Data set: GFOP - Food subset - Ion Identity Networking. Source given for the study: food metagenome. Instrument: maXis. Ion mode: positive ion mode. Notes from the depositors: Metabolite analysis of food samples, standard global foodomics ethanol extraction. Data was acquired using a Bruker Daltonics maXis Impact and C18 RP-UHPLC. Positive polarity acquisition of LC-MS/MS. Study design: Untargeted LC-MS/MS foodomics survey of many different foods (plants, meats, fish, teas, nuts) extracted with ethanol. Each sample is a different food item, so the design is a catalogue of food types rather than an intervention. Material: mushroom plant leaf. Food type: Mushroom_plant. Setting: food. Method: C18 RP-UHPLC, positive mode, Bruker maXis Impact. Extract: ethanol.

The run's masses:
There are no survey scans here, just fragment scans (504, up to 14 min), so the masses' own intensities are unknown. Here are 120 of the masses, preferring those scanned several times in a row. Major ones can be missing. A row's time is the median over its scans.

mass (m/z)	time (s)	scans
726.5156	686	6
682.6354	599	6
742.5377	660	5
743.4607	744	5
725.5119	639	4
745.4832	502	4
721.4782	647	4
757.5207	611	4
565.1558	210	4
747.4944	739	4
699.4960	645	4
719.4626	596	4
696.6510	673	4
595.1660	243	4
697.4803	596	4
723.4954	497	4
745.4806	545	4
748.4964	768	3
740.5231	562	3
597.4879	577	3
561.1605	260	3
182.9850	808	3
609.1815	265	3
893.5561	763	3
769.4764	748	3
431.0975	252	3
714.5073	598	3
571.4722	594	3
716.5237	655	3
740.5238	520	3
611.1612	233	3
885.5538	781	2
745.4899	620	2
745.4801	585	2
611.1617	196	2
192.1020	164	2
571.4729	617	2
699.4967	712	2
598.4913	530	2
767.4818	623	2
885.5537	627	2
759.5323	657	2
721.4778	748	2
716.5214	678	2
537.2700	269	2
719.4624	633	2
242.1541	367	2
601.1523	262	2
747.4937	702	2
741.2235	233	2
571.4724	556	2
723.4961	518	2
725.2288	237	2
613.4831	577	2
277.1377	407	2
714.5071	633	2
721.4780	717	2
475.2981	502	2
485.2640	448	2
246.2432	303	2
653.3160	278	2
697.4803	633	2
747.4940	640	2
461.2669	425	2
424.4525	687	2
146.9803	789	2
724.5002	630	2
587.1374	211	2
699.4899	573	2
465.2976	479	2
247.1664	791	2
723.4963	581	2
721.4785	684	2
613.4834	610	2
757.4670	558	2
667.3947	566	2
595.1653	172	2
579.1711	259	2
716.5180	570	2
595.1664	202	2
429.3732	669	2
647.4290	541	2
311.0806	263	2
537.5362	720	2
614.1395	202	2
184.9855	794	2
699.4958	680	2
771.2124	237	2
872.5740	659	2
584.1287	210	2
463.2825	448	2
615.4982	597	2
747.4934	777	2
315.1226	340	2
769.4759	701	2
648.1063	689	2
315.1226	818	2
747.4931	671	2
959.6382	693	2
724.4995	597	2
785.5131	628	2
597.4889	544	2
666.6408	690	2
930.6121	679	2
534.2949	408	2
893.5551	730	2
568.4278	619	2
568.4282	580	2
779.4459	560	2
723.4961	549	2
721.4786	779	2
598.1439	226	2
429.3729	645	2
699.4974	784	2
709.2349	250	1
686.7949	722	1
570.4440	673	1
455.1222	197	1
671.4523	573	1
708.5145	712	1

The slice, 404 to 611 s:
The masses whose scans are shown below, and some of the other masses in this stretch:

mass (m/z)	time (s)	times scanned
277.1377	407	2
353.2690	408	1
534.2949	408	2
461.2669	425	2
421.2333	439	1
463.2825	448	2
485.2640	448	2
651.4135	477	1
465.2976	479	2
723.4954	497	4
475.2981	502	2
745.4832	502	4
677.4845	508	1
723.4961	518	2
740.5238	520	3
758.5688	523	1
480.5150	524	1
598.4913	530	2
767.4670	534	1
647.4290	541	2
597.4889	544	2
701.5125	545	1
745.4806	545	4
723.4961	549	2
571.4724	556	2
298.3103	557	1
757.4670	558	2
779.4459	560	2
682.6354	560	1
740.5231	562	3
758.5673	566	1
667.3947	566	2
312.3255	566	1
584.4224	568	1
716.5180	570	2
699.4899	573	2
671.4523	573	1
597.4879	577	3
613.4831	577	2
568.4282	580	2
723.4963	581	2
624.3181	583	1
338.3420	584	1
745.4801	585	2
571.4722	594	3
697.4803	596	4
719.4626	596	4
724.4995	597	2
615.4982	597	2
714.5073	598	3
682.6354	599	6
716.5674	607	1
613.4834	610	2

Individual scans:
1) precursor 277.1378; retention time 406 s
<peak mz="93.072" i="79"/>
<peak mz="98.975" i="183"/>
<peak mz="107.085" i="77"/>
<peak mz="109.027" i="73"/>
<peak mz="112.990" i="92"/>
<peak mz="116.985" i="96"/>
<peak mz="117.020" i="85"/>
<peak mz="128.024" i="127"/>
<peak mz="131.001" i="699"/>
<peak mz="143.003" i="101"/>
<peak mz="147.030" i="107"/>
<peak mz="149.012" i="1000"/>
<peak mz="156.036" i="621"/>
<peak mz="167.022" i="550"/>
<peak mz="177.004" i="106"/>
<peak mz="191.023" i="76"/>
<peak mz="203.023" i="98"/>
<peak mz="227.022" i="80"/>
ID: Reads as calcium adduct ion (CaC11H27NO2S+). (p = 0.58)

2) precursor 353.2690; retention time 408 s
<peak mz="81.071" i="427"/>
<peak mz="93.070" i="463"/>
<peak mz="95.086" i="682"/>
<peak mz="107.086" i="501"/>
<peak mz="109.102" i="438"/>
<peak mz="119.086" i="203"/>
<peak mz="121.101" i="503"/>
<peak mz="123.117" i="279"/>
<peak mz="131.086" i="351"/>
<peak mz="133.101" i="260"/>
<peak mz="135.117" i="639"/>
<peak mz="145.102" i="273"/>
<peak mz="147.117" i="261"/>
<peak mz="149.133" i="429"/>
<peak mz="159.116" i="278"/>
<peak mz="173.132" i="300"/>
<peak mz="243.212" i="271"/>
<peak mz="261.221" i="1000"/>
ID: Composition C21H37O4+; not identified further. (p = 1.00). Likely class: Fatty Acyls.
Assigned peaks: 93.070 C7H9+; 95.086 C7H11+; 107.086 C8H11+; 109.102 C8H13+; 119.086 C9H11+; 121.101 C9H13+; 123.117 C9H15+; 131.086 C10H11+; 133.101 C10H13+; 135.117 C10H15+; 145.102 C11H13+; 147.117 C11H15+; 149.133 C11H17+; 159.116 C12H15+; 173.132 C13H17+; 261.221 C18H29O+ (C3H8O3 lost)

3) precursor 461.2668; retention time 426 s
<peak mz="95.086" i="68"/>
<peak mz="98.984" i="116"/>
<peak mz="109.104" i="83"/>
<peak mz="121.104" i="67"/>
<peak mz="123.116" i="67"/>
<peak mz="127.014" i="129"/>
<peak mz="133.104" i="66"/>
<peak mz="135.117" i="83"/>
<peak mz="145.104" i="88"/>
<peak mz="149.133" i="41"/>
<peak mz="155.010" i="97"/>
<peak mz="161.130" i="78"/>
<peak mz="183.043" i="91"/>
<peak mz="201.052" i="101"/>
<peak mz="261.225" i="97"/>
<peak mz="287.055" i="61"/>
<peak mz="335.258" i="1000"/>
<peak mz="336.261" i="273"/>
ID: [M+H]+ of C23H41O7P; a weak lead is CCC=CCC=CCC=CCCCCCCCC(=O)OCC(O)COP(=O)(O)OCC or something close to it. (p = 0.52). Likely class: Glycerophospholipids. This scan alone may not settle the call.
Assigned peaks: 95.086 C7H11+; 98.984 H4O4P+; 123.116 C9H15+; 135.117 C10H15+; 149.133 C11H17+; 155.010 C3H8O5P+; 201.052 C5H14O6P+; 335.258 C21H35O3+
Possible structures for C23H41O7P [M+H]+ (probability): CCC=CCC=CCC=CCCCCCCCC(=O)OCC(O)COP(=O)(O)OCC: 0.39; CCC=CCC=CCC=CCCCCCCCC(=O)OC(CO)COP(=O)(O)OCC (in silico): 0.03; not listed: 0.58

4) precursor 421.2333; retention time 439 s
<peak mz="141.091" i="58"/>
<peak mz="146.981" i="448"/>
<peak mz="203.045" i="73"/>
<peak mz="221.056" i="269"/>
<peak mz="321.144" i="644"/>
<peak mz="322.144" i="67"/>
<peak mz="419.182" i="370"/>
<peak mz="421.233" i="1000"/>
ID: C18H39NaO7P+; most likely C18H39O7P as [M+Na]+. No structure assigned. (p = 0.98). Likely class: Organic phosphoric acids and derivatives.
Assigned peaks: 141.091 C8H13O2+; 146.981 C2H5NaO4P+; 203.045 C6H13NaO4P+; 221.056 C6H15NaO5P+; 321.144 C12H27NaO6P+; 421.233 C18H39NaO7P+ precursor
Possible structures for C18H39O7P [M+Na]+ (probability): Tri(butoxyethyl)phosphate, CCCCOCCOP(=O)(OCCOCCCC)OCCOCCCC: 0.17; not listed: 0.83

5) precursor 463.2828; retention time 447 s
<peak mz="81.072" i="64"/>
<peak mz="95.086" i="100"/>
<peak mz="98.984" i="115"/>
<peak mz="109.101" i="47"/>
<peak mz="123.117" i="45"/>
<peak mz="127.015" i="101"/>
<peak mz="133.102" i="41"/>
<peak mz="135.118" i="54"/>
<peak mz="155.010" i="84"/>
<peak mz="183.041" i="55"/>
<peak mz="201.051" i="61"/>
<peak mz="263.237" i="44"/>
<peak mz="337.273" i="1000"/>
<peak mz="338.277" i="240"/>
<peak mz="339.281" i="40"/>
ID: [M+H]+ of C23H43O7P; a weak lead is CCCCCC=CCC=CCCCCCCCC(=O)OCC(O)COP(=O)(O)OCC or something close to it. (p = 0.53). Likely class: Glycerophospholipids.
Assigned peaks: 95.086 C7H11+; 98.984 H4O4P+; 109.101 C8H13+; 123.117 C9H15+; 127.015 C2H8O4P+; 135.118 C10H15+; 155.010 C3H8O5P+; 183.041 C5H12O5P+; 201.051 C5H14O6P+; 263.237 C18H31O+; 337.273 C21H37O3+
Possible structures for C23H43O7P [M+H]+ (probability): CCCCCC=CCC=CCCCCCCCC(=O)OCC(O)COP(=O)(O)OCC: 0.41; CCCCCC=CCC=CCCCCCCCC(=O)OC(CO)COP(=O)(O)OCC (in silico): 0.05; not listed: 0.54

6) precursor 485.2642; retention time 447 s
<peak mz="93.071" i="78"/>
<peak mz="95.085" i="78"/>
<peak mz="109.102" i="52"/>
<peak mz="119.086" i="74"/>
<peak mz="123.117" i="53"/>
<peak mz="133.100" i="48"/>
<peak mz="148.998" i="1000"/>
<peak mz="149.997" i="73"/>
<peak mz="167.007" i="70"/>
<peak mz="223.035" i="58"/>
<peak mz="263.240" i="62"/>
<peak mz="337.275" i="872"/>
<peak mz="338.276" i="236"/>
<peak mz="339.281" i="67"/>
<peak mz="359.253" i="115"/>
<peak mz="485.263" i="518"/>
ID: Comes out with scan 5, and together they fit one molecule, C23H43O7P, as [M+H]+ there and [M+Na]+ here. [M+Na]+ of C23H43O7P; a weak lead is CCCCCC=CCC=CCCCCCCCC(=O)OCC(O)COP(=O)(O)OCC or something close to it.

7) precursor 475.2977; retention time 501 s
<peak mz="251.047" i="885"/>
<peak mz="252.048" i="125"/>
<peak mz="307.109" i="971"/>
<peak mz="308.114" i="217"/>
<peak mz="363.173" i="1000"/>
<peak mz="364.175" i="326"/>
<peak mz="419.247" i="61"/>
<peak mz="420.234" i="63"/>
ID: C28H44O4P+; most likely C28H43O4P as [M+H]+. No structure assigned. (p = 0.90). Likely class: Organic phosphoric acids and derivatives.
Assigned peaks: 251.047 C12H12O4P+; 307.109 C16H20O4P+; 363.173 C20H28O4P+

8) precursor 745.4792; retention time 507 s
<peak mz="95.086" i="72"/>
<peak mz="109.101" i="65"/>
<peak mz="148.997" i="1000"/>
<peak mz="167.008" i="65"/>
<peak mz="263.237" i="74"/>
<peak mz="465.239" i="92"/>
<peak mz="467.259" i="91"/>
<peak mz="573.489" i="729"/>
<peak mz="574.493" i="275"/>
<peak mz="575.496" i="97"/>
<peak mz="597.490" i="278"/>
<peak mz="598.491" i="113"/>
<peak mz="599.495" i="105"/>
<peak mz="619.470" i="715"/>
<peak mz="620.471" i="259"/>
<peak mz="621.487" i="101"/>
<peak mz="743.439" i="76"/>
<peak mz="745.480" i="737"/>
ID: C41H71NaO8P+; most likely C41H71O8P as [M+Na]+. No structure assigned. (p = 0.74).
Assigned peaks: 95.086 C7H11+; 109.101 C8H13+; 148.997 C2H7NaO4P+; 167.008 C2H9NaO5P+; 263.237 C18H31O+; 465.239 C25H38O6P+; 573.489 C37H65O4+; 621.487 C39H66NaO4+; 745.480 C41H71NaO8P+ precursor

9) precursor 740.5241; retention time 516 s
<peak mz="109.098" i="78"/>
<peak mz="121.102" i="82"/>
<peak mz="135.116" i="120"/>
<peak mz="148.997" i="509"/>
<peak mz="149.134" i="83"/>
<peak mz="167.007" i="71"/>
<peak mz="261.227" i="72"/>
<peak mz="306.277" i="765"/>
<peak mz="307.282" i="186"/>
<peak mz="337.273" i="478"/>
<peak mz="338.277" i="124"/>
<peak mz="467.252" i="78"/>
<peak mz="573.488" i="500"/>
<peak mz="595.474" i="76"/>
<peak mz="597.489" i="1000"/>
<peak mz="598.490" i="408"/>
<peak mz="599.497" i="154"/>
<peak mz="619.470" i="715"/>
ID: Ion formula probably C41H75NO8P+.

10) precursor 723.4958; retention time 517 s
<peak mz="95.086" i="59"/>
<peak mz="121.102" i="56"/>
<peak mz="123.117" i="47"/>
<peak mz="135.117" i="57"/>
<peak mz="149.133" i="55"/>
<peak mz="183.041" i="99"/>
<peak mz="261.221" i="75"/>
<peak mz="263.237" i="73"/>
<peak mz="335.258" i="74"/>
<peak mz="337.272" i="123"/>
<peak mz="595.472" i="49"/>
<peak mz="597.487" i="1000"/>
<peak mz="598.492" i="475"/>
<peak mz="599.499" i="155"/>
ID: C41H72O8P+; most likely C41H71O8P as [M+H]+. No structure assigned. (p = 0.99).
Assigned peaks: 95.086 C7H11+; 121.102 C9H13+; 123.117 C9H15+; 135.117 C10H15+; 149.133 C11H17+; 183.041 C5H12O5P+; 261.221 C18H29O+; 263.237 C18H31O+; 335.258 C21H35O3+; 595.472 C39H63O4+; 597.487 C39H65O4+

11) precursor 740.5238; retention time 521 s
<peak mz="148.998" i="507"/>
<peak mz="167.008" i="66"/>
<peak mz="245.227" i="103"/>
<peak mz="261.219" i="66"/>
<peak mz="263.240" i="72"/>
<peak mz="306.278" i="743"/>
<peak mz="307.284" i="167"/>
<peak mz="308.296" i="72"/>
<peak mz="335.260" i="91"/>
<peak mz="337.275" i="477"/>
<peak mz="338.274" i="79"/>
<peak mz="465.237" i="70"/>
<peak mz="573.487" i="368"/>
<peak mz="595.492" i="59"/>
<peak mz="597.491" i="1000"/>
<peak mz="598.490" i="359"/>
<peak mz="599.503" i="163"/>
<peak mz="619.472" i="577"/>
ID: Elutes with scan 10, and together they fit one molecule, C41H71O8P, as [M+H]+ there and [M+NH4]+ here. So this ion is probably C41H75NO8P+.

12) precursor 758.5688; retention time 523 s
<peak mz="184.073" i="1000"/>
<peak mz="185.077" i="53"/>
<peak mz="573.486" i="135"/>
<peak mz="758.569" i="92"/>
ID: Lipid: PC 34:2 (C42H80NO8P, [M+H]+). Sum composition; the individual chains are not resolved.
Assigned peaks: 184.073 C5H15NO4P+; 758.569 C42H81NO8P+ precursor

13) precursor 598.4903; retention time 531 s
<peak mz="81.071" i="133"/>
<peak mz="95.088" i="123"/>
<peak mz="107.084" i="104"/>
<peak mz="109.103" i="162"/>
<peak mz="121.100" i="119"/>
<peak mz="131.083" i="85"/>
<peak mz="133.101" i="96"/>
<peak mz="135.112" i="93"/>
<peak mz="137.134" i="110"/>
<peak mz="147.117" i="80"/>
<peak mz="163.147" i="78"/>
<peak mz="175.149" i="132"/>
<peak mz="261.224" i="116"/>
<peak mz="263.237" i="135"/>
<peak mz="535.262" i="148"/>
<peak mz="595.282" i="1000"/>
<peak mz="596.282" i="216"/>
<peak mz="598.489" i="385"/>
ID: Small ions: 147.117 C11H15+, 133.101 C10H13+. No formula scored well. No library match.

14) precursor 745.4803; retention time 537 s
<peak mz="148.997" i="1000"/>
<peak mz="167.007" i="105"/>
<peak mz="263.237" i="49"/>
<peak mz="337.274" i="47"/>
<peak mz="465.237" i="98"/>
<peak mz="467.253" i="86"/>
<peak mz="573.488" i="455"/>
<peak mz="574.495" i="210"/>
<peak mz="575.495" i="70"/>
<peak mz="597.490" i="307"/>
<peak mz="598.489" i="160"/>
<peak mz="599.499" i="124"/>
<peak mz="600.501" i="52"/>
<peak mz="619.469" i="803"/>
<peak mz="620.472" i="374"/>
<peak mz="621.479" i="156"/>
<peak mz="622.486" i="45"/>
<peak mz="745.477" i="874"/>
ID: C41H71NaO8P+; most likely C41H71O8P as [M+Na]+. No structure assigned. (p = 0.74).
Assigned peaks: 148.997 C2H7NaO4P+; 167.007 C2H9NaO5P+; 263.237 C18H31O+; 337.274 C21H37O3+; 465.237 C23H39NaO6P+; 467.253 C23H41NaO6P+; 573.488 C37H65O4+; 599.499 C37H68NaO4+; 745.477 C41H71NaO8P+ precursor

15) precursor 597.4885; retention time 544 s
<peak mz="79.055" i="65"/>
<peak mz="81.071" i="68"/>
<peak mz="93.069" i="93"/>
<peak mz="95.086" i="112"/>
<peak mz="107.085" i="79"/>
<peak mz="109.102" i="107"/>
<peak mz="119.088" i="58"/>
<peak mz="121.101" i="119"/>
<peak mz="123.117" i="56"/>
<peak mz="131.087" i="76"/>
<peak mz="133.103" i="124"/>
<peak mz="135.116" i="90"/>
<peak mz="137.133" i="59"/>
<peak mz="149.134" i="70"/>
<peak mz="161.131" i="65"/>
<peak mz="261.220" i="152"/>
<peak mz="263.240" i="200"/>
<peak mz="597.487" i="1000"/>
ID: Ion formula probably C39H65O4+.

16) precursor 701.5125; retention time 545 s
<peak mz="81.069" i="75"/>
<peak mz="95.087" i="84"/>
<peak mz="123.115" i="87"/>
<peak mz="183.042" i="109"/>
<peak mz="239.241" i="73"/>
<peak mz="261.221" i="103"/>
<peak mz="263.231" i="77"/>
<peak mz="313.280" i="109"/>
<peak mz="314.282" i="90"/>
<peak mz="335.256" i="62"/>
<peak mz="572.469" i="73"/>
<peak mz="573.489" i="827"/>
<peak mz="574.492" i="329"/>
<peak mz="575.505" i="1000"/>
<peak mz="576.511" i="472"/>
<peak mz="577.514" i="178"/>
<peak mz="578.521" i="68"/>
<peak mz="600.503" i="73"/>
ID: [M+H]+ of C39H73O8P; a weak lead is 1-palmitoyl-2-linoleoyl-glycero-3-phosphoethanol, CCCCCC=CCC=CCCCCCCCC(=O)OC(COC(=O)CCCCCCCCCCCCCCC)COP(=O)(O)OCC or something close to it. (p = 0.54).
Assigned peaks: 81.069 C6H9+; 183.042 C5H12O5P+; 261.221 C18H29O+; 573.489 C37H65O4+; 575.505 C37H67O4+

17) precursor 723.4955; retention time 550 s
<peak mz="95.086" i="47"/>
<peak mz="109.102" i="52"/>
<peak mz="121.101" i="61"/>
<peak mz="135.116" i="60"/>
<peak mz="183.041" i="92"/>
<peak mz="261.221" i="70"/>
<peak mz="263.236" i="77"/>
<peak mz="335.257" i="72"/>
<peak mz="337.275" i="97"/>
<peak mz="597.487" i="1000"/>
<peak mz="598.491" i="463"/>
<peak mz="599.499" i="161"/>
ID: Appears at about the same time as scan 16, and the two masses fit one molecule, C39H73O8P, as [M+H]+ there and [M+Na]+ here. Without that clue: C41H72O8P+; most likely C41H71O8P as [M+H]+. No structure assigned. (p = 0.99).
Assigned peaks: 95.086 C7H11+; 109.102 C8H13+; 121.101 C9H13+; 135.116 C10H15+; 183.041 C5H12O5P+; 261.221 C18H29O+; 263.236 C18H31O+; 337.275 C21H37O3+; 597.487 C39H65O4+

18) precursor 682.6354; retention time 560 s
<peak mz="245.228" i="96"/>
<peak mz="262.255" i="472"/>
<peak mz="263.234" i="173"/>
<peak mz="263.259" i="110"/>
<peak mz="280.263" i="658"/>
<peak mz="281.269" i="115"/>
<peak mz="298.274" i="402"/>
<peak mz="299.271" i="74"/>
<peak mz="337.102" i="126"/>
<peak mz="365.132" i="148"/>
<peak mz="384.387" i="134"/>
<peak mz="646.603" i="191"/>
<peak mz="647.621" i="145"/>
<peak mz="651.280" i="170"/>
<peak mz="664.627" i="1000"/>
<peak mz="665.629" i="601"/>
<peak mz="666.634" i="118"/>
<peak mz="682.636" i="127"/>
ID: Composition C42H84NO5+; not identified further.

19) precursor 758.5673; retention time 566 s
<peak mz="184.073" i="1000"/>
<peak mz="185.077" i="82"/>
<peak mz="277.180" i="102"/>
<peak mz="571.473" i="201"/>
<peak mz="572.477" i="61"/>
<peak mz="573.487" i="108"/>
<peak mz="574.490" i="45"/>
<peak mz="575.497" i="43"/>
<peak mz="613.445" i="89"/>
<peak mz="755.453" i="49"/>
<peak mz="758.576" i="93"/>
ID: Ion formula probably C40H82NNaO8P+. Another ion of the same compound would help confirm this. (p = 0.68).
Assigned peaks: 277.180 C17H25O3+; 571.473 C37H63O4+; 758.576 C40H82NNaO8P+ precursor

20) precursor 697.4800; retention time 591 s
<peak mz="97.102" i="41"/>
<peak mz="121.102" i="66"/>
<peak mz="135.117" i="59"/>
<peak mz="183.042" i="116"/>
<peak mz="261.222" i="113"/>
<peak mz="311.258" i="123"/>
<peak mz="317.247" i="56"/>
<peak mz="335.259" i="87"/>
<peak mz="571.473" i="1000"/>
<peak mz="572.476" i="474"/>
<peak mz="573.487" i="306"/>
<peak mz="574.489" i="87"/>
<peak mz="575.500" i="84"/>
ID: [M+H]+ of C39H69O8P; a weak lead is CCC=CCC=CCC=CCCCCCCCC(=O)OC(COC(=O)CCCCCCCC=CCCCCCC)COP(=O)(O)OCC or something close to it. (p = 0.53).
Assigned peaks: 97.102 C7H13+; 121.102 C9H13+; 135.117 C10H15+; 183.042 C5H12O5P+; 261.222 C18H29O+; 311.258 C19H35O3+; 317.247 C21H33O2+; 335.259 C21H35O3+; 571.473 C37H63O4+; 573.487 C37H65O4+
Possible structures for C39H69O8P [M+H]+ (probability): CCC=CCC=CCC=CCCCCCCCC(=O)OC(COC(=O)CCCCCCCC=CCCCCCC)COP(=O)(O)OCC: 0.25; CCC=CCC=CCC=CCCCCCCCC(=O)OCC(COP(=O)(O)OCC)OC(=O)CCCCCCCC=CCCCCCC (in silico): 0.05; not listed: 0.70

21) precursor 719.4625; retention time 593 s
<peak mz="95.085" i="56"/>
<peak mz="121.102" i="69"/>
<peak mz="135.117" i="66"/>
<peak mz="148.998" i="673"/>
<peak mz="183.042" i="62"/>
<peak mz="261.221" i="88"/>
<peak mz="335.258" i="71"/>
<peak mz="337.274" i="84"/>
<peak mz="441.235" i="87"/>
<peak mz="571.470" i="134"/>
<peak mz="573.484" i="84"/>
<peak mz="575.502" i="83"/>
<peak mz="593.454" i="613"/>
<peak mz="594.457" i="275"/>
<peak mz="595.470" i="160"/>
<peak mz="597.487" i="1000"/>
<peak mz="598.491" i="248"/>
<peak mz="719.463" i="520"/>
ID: Elutes with scan 20, and together they fit one molecule, C39H69O8P, as [M+H]+ there and [M+Na]+ here. The ion is then C39H69NaO8P+.
Assigned peaks: 95.085 C7H11+; 121.102 C9H13+; 135.117 C10H15+; 148.998 C2H7NaO4P+; 261.221 C18H29O+; 335.258 C21H35O3+; 337.274 C21H37O3+; 571.470 C35H64NaO4+; 573.484 C35H66NaO4+; 595.470 C37H64NaO4+; 719.463 C39H69NaO8P+ precursor

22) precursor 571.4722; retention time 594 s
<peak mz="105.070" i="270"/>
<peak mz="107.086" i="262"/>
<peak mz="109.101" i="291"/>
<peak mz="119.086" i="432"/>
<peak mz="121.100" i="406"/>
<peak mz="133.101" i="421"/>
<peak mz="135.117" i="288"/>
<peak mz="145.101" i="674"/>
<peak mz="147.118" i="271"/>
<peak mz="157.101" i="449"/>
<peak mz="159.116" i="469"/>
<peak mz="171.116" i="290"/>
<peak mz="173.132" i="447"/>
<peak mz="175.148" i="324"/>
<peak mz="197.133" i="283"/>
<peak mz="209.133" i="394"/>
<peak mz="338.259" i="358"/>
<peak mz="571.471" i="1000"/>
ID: Small ions: 159.116 C12H15+, 157.101 C12H13+, 145.101 C11H13+, 135.117 C10H15+, 133.101 C10H13+, 109.101 C8H13+, 105.070 C8H9+. No formula scored well. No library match.

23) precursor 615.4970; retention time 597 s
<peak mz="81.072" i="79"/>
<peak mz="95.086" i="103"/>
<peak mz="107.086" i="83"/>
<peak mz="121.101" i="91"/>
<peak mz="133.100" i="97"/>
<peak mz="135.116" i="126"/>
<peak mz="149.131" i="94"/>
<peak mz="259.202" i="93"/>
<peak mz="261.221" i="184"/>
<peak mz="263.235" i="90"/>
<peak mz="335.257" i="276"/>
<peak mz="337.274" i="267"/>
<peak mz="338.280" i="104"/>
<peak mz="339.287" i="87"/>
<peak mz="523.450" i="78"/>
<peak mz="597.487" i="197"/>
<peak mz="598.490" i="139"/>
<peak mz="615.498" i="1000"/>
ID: Composition C39H67O5+; not identified further. (p = 1.00).
Assigned peaks: 95.086 C7H11+; 107.086 C8H11+; 121.101 C9H13+; 133.100 C10H13+; 135.116 C10H15+; 261.221 C18H29O+; 337.274 C21H37O3+; 523.450 C36H59O2+ (C3H8O3 lost); 597.487 C39H65O4+ (H2O lost); 615.498 C39H67O5+ precursor

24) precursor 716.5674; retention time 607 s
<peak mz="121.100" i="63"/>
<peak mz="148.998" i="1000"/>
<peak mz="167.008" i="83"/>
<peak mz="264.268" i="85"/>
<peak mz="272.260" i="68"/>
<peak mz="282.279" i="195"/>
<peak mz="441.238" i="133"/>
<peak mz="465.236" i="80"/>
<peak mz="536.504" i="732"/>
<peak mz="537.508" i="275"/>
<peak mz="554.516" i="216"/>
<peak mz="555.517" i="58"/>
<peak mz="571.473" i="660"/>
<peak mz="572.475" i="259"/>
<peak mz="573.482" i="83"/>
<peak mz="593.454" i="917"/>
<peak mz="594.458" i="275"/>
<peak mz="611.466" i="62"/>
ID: Ion formula probably C40H78NO9+. This scan alone may not settle the call.

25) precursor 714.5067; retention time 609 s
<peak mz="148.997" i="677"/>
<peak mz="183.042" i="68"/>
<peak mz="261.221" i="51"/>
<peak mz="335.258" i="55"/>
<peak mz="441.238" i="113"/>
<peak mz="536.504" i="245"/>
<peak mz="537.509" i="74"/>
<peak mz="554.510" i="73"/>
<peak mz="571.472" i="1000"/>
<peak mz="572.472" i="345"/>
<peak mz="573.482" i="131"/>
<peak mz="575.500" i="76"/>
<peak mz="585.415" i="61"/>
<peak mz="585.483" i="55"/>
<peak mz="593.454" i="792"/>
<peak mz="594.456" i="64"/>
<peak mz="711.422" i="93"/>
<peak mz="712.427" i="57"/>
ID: This mass peaks at the same time as that of scan 20, and together they fit one molecule, C39H69O8P, as [M+H]+ there and [M+NH4]+ here. From this scan alone: A weak lead: PE 34:3, C39H72NO8P, [M+H]+. This spectrum alone may not be enough to confirm it. (p = 0.53).
Assigned peaks: 183.042 C5H12O5P+; 261.221 C18H29O+; 335.258 C21H35O3+; 536.504 C34H66NO3+; 571.472 C37H63O4+; 593.454 C32H66O7P+

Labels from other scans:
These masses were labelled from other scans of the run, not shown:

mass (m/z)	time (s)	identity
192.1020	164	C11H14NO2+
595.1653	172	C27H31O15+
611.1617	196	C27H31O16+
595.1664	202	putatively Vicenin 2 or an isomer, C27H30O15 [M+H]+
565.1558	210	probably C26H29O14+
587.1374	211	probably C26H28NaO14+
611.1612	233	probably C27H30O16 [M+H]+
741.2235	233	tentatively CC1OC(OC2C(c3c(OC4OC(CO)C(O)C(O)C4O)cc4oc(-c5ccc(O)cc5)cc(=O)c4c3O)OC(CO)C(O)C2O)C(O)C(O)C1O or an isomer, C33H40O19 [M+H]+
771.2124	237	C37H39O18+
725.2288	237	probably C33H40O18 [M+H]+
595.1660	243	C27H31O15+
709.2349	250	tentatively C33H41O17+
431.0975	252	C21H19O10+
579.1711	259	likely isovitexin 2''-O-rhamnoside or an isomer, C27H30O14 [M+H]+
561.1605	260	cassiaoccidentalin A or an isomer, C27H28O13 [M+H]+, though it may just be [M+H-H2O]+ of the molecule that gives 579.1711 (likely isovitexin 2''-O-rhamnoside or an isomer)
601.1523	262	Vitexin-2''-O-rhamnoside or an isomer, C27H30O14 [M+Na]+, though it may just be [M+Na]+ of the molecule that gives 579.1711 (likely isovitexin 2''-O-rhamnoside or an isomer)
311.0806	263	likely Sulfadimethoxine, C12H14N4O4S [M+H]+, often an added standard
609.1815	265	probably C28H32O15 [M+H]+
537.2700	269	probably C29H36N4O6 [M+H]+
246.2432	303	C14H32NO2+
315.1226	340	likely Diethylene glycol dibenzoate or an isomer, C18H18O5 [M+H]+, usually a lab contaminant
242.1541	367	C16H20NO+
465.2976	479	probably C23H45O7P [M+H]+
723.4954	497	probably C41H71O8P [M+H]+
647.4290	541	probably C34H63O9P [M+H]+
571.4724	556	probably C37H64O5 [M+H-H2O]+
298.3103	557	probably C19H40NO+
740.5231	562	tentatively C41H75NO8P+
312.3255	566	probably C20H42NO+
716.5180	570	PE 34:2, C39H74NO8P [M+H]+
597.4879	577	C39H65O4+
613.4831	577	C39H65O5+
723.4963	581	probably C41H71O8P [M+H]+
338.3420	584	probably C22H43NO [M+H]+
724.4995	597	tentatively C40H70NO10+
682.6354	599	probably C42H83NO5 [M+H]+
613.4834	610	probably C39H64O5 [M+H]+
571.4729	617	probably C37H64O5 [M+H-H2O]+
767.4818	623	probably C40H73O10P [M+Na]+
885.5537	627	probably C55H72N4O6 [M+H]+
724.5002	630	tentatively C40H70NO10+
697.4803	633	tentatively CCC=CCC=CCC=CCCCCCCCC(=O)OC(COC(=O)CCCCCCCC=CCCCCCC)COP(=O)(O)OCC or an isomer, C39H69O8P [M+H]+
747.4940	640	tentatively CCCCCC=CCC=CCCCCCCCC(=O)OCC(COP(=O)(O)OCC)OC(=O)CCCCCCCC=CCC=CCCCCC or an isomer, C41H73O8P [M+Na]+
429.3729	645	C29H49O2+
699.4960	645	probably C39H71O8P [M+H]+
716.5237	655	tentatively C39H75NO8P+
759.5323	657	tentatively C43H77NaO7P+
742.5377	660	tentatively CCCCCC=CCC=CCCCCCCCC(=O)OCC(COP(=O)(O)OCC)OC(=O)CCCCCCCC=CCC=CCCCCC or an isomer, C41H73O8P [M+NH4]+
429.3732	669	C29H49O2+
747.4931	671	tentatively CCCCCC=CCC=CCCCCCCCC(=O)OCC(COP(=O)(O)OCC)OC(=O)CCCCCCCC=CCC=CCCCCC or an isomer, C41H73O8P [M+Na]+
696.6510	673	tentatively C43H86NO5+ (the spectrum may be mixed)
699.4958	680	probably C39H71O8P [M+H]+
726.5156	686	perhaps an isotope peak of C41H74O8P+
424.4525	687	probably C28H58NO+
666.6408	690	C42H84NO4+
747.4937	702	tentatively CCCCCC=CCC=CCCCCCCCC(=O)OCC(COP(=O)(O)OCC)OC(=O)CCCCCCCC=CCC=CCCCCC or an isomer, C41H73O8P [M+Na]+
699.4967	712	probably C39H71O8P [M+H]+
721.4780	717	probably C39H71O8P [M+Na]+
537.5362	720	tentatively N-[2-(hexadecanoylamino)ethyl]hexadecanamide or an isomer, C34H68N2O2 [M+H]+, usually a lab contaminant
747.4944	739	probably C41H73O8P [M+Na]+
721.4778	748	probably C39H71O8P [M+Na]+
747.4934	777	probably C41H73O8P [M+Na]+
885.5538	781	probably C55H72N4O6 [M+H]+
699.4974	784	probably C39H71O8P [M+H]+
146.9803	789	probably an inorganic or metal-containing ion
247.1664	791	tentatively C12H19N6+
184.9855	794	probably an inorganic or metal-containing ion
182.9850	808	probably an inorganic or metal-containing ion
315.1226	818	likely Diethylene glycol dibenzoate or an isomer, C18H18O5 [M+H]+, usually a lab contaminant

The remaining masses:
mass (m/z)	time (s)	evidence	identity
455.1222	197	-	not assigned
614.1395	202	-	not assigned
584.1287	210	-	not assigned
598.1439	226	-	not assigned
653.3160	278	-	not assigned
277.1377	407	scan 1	probably a calcium adduct ion
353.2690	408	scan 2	C21H37O4+
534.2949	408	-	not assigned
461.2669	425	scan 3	tentatively CCC=CCC=CCC=CCCCCCCCC(=O)OCC(O)COP(=O)(O)OCC or an isomer, C23H41O7P [M+H]+
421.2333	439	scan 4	probably C18H39O7P [M+Na]+
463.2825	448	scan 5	tentatively CCCCCC=CCC=CCCCCCCCC(=O)OCC(O)COP(=O)(O)OCC or an isomer, C23H43O7P [M+H]+
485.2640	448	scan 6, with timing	probably [M+Na]+ of the molecule that gives 463.2825 (tentatively CCCCCC=CCC=CCCCCCCCC(=O)OCC(O)COP(=O)(O)OCC or an isomer)
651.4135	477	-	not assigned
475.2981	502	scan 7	probably C28H43O4P [M+H]+
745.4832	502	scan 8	probably C41H71O8P [M+Na]+
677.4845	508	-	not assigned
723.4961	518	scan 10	probably C41H71O8P [M+H]+
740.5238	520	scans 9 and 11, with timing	probably [M+NH4]+ of the molecule that gives 723.4961 (C41H71O8P)
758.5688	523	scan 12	PC 34:2, C42H80NO8P [M+H]+
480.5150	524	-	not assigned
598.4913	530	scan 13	not assigned
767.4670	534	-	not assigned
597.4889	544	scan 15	tentatively C39H65O4+
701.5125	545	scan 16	tentatively 1-palmitoyl-2-linoleoyl-glycero-3-phosphoethanol or an isomer, C39H73O8P [M+H]+
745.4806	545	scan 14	probably C41H71O8P [M+Na]+
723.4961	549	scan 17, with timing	probably C41H71O8P [M+H]+, though it may just be [M+Na]+ of the molecule that gives 701.5125 (C39H73O8P)
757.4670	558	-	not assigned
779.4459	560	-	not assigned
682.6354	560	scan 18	probably C42H84NO5+
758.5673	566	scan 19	tentatively C40H82NNaO8P+
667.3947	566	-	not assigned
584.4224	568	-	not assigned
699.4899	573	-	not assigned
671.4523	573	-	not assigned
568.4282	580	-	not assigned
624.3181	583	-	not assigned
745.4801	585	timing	probably [M+Na]+ of the molecule that gives 723.4963 (C41H71O8P)
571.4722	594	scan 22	not assigned
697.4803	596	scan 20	tentatively CCC=CCC=CCC=CCCCCCCCC(=O)OC(COC(=O)CCCCCCCC=CCCCCCC)COP(=O)(O)OCC or an isomer, C39H69O8P [M+H]+
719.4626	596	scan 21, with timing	probably [M+Na]+ of the molecule that gives 697.4803 (C39H69O8P)
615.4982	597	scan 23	C39H67O5+
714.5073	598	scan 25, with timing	tentatively PE 34:3, C39H72NO8P [M+H]+, though it may just be [M+NH4]+ of the molecule that gives 697.4803 (C39H69O8P)
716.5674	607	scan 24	tentatively C40H78NO9+
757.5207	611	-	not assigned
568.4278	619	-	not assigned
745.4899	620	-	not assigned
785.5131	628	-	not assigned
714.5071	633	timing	probably [M+NH4]+ of the molecule that gives 697.4803 (C39H69O8P)
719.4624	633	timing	probably [M+Na]+ of the molecule that gives 697.4803 (C39H69O8P)
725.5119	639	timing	probably [M+H]+ of the molecule that gives 747.4940 (C41H73O8P)
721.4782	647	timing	probably [M+Na]+ of the molecule that gives 699.4960 (C39H71O8P)
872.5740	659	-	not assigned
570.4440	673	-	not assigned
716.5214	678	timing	probably [M+NH4]+ of the molecule that gives 699.4958 (C39H71O8P)
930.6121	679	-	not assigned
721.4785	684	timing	probably [M+Na]+ of the molecule that gives 699.4958 (C39H71O8P)
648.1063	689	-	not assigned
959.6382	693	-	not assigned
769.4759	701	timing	probably [M+2Na-H]+ of the molecule that gives 747.4937 (C41H73O8P)
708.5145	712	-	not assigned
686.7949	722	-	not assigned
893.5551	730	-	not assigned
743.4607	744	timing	probably [M+2Na-H]+ of the molecule that gives 721.4778 (C39H71O8P)
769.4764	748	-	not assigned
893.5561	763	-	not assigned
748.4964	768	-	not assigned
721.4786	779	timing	probably [M+Na]+ of the molecule that gives 699.4974 (C39H71O8P)

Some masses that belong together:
- At 448 s, 2 masses probably come from one molecule, tentatively CCCCCC=CCC=CCCCCCCCC(=O)OCC(O)COP(=O)(O)OCC or an isomer (C23H43O7P): 463.2825 [M+H]+ and 485.2640 [M+Na]+.
- At 518 s, 2 masses probably come from one molecule, C41H71O8P: 723.4961 [M+H]+ and 740.5238 [M+NH4]+.
- At 581 s, 2 masses probably come from one molecule, C41H71O8P: 723.4963 [M+H]+ and 745.4801 [M+Na]+.
- At 596 s, 2 masses probably come from one molecule, tentatively CCC=CCC=CCC=CCCCCCCCC(=O)OC(COC(=O)CCCCCCCC=CCCCCCC)COP(=O)(O)OCC or an isomer (C39H69O8P): 697.4803 [M+H]+ and 719.4626 [M+Na]+.
- At 633 s, 3 masses probably come from one molecule, tentatively CCC=CCC=CCC=CCCCCCCCC(=O)OC(COC(=O)CCCCCCCC=CCCCCCC)COP(=O)(O)OCC or an isomer (C39H69O8P): 697.4803 [M+H]+, 719.4624 [M+Na]+ and 714.5071 [M+NH4]+.
- At 640 s, 2 masses probably come from one molecule, tentatively CCCCCC=CCC=CCCCCCCCC(=O)OCC(COP(=O)(O)OCC)OC(=O)CCCCCCCC=CCC=CCCCCC or an isomer (C41H73O8P): 747.4940 [M+Na]+ and 725.5119 [M+H]+.
- At 645 s, 2 masses probably come from one molecule, C39H71O8P: 699.4960 [M+H]+ and 721.4782 [M+Na]+.
- At 680 s, 3 masses probably come from one molecule, C39H71O8P: 699.4958 [M+H]+, 721.4785 [M+Na]+ and 716.5214 [M+NH4]+.
- At 702 s, 2 masses probably come from one molecule, tentatively CCCCCC=CCC=CCCCCCCCC(=O)OCC(COP(=O)(O)OCC)OC(=O)CCCCCCCC=CCC=CCCCCC or an isomer (C41H73O8P): 747.4937 [M+Na]+ and 769.4759 [M+2Na-H]+.
- At 748 s, 2 masses probably come from one molecule, C39H71O8P: 721.4778 [M+Na]+ and 743.4607 [M+2Na-H]+.
- At 784 s, 2 masses probably come from one molecule, C39H71O8P: 699.4974 [M+H]+ and 721.4786 [M+Na]+.